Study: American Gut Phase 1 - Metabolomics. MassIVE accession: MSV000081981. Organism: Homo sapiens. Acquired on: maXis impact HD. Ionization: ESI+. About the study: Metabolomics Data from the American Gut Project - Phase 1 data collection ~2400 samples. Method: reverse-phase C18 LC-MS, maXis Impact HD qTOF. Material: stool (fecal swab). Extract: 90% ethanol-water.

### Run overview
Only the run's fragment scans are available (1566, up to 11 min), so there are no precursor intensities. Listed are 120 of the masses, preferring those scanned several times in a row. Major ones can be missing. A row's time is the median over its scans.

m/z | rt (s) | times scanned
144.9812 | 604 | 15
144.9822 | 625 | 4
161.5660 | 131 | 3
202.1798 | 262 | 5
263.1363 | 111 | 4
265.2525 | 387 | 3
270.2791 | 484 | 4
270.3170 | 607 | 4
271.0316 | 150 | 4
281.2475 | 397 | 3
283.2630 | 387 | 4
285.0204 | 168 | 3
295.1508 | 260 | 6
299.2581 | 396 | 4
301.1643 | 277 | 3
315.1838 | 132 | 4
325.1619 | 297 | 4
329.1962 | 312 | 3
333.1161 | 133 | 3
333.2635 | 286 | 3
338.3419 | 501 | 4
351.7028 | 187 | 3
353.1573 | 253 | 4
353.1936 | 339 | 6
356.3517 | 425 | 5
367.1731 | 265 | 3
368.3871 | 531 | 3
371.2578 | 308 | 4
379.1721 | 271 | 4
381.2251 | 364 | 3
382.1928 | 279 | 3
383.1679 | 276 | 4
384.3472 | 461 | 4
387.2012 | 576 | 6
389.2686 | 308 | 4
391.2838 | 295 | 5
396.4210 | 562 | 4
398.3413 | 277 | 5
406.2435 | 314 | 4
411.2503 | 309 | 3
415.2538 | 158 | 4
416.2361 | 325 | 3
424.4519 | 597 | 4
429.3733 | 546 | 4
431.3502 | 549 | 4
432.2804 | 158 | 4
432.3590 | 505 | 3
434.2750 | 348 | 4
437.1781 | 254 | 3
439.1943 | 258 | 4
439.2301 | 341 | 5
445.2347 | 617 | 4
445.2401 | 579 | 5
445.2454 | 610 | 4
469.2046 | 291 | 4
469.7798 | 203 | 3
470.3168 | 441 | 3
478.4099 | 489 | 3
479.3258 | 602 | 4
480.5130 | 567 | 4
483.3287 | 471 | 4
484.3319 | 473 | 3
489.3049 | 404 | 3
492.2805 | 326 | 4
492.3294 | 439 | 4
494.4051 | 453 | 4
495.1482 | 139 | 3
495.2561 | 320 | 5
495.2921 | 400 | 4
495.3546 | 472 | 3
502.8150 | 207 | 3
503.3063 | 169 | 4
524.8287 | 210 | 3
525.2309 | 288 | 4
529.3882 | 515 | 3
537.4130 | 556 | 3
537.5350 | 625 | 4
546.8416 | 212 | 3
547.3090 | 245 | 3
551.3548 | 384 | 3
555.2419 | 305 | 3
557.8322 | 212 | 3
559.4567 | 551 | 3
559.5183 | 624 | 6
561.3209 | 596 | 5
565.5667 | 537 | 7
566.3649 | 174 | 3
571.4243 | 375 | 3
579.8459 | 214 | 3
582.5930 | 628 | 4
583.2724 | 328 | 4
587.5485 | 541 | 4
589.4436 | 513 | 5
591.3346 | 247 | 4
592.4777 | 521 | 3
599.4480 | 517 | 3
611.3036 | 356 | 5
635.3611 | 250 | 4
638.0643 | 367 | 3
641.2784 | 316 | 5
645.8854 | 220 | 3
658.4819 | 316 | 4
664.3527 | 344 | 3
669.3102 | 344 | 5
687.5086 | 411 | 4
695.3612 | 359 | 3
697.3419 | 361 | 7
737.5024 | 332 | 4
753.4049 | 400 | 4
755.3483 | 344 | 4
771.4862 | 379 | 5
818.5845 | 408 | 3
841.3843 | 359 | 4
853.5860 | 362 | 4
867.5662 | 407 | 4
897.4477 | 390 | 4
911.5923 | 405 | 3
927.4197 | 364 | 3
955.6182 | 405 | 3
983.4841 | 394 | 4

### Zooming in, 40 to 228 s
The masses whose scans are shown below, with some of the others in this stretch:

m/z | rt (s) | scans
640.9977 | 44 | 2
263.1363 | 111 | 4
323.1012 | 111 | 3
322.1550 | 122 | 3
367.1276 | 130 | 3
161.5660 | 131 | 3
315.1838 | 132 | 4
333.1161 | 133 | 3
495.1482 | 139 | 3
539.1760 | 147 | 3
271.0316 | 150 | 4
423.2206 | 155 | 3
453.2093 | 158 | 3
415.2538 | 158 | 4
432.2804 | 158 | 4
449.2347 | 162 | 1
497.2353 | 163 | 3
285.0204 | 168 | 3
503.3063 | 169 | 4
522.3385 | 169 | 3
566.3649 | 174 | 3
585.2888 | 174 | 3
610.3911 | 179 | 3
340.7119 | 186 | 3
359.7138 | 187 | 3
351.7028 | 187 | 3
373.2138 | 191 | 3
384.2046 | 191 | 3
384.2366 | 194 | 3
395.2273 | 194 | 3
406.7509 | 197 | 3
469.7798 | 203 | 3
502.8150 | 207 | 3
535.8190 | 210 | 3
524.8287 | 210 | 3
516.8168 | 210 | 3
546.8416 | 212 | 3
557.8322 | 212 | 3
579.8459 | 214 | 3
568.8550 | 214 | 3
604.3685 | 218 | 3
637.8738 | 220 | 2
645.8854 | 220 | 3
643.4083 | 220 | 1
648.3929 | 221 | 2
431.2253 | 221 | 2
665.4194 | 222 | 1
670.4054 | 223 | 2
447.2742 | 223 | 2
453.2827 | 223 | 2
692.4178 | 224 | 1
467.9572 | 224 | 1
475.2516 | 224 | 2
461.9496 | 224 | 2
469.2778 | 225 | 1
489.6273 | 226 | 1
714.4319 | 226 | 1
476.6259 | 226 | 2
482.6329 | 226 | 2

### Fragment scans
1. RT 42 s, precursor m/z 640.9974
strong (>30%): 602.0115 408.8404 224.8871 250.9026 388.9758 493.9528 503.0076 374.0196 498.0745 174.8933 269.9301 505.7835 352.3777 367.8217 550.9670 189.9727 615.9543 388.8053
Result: Reads as inorganic or metal-containing ion.

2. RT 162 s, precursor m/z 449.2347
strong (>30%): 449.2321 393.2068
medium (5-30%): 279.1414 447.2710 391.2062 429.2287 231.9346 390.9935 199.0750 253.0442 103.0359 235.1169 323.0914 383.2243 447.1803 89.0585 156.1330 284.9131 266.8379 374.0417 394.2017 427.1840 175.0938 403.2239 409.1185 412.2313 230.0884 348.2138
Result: Ion formula probably C26H30FN4O2+.

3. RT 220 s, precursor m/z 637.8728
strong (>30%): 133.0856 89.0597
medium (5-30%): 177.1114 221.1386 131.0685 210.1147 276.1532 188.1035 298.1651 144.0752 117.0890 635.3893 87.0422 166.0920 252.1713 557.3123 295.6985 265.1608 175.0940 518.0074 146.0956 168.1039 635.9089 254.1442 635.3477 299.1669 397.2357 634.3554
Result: Small ions: 146.0956 C10H12N+, 89.0597 C4H9O2+. Possible markers: 89.0597 (polyethylene glycol unit).

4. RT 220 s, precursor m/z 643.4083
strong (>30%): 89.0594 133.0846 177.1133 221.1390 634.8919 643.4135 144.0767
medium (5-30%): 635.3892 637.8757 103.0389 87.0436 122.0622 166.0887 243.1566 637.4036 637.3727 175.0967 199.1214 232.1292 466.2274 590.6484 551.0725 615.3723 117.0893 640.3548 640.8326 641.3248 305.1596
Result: Ion formula probably C34H59O11+. This scan alone may not settle the call.

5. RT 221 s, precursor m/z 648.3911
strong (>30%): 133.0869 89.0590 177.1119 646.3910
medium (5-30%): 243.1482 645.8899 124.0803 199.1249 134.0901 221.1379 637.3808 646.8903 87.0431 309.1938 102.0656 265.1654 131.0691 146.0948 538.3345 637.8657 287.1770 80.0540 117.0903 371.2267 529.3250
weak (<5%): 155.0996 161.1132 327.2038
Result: Ion formula probably C32H58NO12+. This scan alone may not settle the call.

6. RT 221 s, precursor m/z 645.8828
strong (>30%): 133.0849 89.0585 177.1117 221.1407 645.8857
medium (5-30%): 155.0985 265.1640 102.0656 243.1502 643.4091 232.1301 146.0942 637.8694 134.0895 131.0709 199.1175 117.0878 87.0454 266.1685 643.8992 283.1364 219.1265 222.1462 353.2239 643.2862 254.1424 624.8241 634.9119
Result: Small ions: 131.0709 C6H11O3+, 102.0656 C3H8N3O+, 89.0585 C4H9O2+. Possible markers: 89.0585 (polyethylene glycol unit).

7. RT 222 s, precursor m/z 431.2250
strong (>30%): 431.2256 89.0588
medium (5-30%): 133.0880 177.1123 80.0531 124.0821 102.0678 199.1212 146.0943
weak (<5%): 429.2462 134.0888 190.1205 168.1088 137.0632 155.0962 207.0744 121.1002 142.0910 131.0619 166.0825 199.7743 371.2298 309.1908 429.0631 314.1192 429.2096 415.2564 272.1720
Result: Ion formula probably C19H36NaO9+. Another ion of the same compound would help confirm this.

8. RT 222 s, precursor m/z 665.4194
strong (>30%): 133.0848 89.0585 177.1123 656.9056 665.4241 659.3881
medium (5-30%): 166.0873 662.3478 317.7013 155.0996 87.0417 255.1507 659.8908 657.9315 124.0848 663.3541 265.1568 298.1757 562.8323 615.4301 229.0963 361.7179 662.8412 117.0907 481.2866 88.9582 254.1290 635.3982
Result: Ion formula probably C32H66KO11+. This scan alone may not settle the call.

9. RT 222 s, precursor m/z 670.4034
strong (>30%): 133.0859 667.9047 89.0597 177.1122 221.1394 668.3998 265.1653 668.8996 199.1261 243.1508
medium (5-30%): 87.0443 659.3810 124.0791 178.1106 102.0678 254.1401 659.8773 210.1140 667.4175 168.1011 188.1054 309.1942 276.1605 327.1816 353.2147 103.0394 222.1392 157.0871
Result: Ion formula probably C31H60NO14+. This scan alone may not settle the call.
Fragment ions: 87.0443 = C4H7O2+ | 89.0597 = C4H9O2+ | 103.0394 = C4H7O3+ | 133.0859 = C6H13O3+ | 168.1011 = C9H14NO2+ | 177.1122 = C8H17O4+ | 221.1394 = C13H19NO2+• | 265.1653 = C12H25O6+ | 276.1605 = C16H22NO3+ | 353.2147 = C16H33O8+

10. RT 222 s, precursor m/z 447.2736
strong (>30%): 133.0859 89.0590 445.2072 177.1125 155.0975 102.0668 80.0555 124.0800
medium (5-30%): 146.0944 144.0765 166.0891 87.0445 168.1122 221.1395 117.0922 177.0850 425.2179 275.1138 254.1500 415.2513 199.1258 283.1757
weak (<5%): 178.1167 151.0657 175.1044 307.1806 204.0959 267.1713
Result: Small ions: 168.1122 C8H14N3O+, 133.0859 C6H13O3+, 89.0590 C4H9O2+, 87.0445 C4H7O2+. Possible markers: 133.0859 (polyethylene glycol unit), 89.0590 (polyethylene glycol unit).

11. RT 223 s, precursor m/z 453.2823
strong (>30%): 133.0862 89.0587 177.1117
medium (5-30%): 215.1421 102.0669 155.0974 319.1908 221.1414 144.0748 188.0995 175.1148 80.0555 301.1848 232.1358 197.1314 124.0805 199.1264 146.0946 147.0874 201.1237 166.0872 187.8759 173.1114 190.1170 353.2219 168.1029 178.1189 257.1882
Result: Small ions: 133.0862 C6H13O3+, 89.0587 C4H9O2+. Possible markers: 133.0862 (polyethylene glycol unit), 89.0587 (polyethylene glycol unit).

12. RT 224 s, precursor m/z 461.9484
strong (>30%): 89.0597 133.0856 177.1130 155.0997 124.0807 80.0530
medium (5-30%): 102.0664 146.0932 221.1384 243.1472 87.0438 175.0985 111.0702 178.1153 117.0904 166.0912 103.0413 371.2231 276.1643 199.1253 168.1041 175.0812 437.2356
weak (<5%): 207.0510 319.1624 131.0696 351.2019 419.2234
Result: Small ions: 89.0597 C4H9O2+, 87.0438 C4H7O2+. Possible markers: 89.0597 (polyethylene glycol unit).

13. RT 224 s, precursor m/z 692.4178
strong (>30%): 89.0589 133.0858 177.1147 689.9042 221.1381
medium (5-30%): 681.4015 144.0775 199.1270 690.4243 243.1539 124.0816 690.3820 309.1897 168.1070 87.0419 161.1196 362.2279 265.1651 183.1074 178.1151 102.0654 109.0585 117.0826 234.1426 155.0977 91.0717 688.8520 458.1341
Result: Ion formula probably C34H62NO13+. This scan alone may not settle the call.
Fragment ions: 89.0589 = C4H9O2+ | 133.0858 = C6H13O3+ | 161.1196 = C11H15N+• | 177.1147 = C11H15NO+• | 221.1381 = C10H21O5+ | 265.1651 = C12H25O6+ | 309.1897 = C14H29O7+

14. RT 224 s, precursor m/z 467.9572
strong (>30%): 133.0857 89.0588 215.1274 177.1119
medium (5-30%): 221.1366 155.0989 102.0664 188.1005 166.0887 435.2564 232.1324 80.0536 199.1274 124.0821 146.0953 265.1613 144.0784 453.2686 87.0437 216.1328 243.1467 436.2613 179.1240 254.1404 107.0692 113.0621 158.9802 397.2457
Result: Small ions: 146.0953 C10H12N+, 107.0692 C4H11O3+, 89.0588 C4H9O2+, 87.0437 C4H7O2+. Possible markers: 89.0588 (polyethylene glycol unit).

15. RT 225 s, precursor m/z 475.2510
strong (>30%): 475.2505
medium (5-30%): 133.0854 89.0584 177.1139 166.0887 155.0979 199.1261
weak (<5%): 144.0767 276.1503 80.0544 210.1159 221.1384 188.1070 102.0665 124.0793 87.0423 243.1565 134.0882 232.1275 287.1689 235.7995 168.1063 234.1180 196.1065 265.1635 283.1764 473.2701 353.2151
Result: Ion formula probably C21H40NaO10+. Another ion of the same compound would help confirm this.

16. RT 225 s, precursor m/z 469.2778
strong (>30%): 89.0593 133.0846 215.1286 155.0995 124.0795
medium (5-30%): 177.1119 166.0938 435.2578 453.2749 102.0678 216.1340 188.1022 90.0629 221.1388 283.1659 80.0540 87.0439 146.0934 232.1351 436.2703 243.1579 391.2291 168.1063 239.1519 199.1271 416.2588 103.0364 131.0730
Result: Ion formula probably C25H41O8+. This scan alone may not settle the call.

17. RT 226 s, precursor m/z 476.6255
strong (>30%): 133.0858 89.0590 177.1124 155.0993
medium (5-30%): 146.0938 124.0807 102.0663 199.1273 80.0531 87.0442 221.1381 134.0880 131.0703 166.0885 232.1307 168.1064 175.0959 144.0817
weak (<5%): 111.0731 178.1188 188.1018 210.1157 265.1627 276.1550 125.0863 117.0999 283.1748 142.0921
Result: Small ions: 131.0703 C6H11O3+, 89.0590 C4H9O2+, 87.0442 C4H7O2+. Possible markers: 89.0590 (polyethylene glycol unit).

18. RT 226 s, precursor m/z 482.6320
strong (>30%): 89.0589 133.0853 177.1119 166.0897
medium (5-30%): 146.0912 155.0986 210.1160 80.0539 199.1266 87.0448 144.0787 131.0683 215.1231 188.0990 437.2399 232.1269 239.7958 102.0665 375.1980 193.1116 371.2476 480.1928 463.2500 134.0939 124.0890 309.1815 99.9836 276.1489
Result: Small ions: 146.0912 C5H12N3O2+, 89.0589 C4H9O2+, 87.0448 C4H7O2+. Possible markers: 89.0589 (polyethylene glycol unit).

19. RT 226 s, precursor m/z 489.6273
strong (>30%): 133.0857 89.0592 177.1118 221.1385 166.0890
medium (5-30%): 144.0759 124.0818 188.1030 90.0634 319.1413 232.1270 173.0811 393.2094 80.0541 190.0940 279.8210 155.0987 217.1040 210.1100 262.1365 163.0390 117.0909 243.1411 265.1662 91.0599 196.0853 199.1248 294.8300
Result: Small ions: 144.0759 C5H10N3O2+, 89.0592 C4H9O2+. Possible markers: 89.0592 (polyethylene glycol unit).

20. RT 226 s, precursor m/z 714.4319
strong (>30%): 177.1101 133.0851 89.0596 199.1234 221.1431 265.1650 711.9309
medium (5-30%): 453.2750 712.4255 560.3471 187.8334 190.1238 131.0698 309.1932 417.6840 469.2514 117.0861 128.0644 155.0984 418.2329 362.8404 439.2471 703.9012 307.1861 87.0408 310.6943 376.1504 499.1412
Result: Small ions: 89.0596 C4H9O2+. Possible markers: 89.0596 (polyethylene glycol unit).

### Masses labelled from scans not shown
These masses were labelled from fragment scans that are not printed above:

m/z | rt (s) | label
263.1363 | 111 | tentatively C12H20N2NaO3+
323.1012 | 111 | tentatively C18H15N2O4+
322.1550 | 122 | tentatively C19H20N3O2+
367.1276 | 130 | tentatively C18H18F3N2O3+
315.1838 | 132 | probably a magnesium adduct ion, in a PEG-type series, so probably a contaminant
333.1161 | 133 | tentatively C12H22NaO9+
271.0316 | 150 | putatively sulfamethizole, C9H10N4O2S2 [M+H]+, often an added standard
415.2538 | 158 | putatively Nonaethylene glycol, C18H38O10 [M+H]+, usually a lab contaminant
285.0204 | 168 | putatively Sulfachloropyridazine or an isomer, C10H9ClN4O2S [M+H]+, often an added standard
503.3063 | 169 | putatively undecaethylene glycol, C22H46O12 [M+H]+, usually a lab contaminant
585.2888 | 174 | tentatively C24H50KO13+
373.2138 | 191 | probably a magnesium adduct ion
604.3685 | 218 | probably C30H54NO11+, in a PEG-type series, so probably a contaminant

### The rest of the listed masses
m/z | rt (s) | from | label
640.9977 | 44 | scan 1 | probably an inorganic or metal-containing ion
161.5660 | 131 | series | probably an ethoxylated polymer, one of a series with steps of C2H4O
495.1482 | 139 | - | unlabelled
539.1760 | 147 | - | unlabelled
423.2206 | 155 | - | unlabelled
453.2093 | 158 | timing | probably [M+K]+ of the molecule that gives 415.2538 (putatively Nonaethylene glycol), usually a lab contaminant
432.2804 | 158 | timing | probably [M+NH4]+ of the molecule that gives 415.2538 (putatively Nonaethylene glycol), usually a lab contaminant
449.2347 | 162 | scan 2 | tentatively C26H30FN4O2+
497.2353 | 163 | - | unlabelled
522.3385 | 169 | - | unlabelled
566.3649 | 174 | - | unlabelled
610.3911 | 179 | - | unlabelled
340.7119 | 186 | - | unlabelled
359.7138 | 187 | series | probably an ethoxylated polymer, one of a series with steps of C2H4O
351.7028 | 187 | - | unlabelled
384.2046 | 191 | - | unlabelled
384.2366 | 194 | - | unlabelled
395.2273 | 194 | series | probably an ethoxylated polymer, one of a series with steps of C2H4O
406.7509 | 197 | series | probably an ethoxylated polymer, one of a series with steps of C2H4O
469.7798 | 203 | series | probably an ethoxylated polymer, one of a series with steps of C2H4O
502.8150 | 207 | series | probably an ethoxylated polymer, one of a series with steps of C2H4O
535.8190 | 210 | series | probably an ethoxylated polymer, one of a series with steps of C2H4O
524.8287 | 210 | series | probably an ethoxylated polymer, one of a series with steps of C2H4O
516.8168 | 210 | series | probably an ethoxylated polymer, one of a series with steps of C2H4O
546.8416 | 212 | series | probably an ethoxylated polymer, one of a series with steps of C2H4O
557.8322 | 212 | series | probably an ethoxylated polymer, one of a series with steps of C2H4O
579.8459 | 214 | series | probably an ethoxylated polymer, one of a series with steps of C2H4O
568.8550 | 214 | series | probably an ethoxylated polymer, one of a series with steps of C2H4O
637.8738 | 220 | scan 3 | unlabelled
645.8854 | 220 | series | probably an ethoxylated polymer, one of a series with steps of C2H4O
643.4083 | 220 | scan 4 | tentatively C34H59O11+, in a PEG-type series, so probably a contaminant
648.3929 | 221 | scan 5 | tentatively C32H58NO12+, in a PEG-type series, so probably a contaminant
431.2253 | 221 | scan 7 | tentatively C19H36NaO9+
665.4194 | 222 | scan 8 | tentatively C32H66KO11+
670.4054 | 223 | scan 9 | tentatively C31H60NO14+, in a PEG-type series, so probably a contaminant
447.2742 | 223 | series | probably an ethoxylated polymer, one of a series with steps of C2H4O
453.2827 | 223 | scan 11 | unlabelled
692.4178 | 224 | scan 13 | tentatively C34H62NO13+, in a PEG-type series, so probably a contaminant
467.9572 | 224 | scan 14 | unlabelled
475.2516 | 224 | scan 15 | tentatively C21H40NaO10+
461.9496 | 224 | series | probably an ethoxylated polymer, one of a series with steps of C2H4O
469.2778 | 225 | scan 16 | tentatively C25H41O8+
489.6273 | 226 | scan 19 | unlabelled
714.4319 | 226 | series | probably an ethoxylated polymer, one of a series with steps of C2H4O
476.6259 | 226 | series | probably an ethoxylated polymer, one of a series with steps of C2H4O
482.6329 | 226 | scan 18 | unlabelled

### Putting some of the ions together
- At 158 s, 3 masses probably come from one molecule, putatively Nonaethylene glycol (C18H38O10), usually a lab contaminant: 415.2538 [M+H]+, 432.2804 [M+NH4]+ and 453.2093 [M+K]+.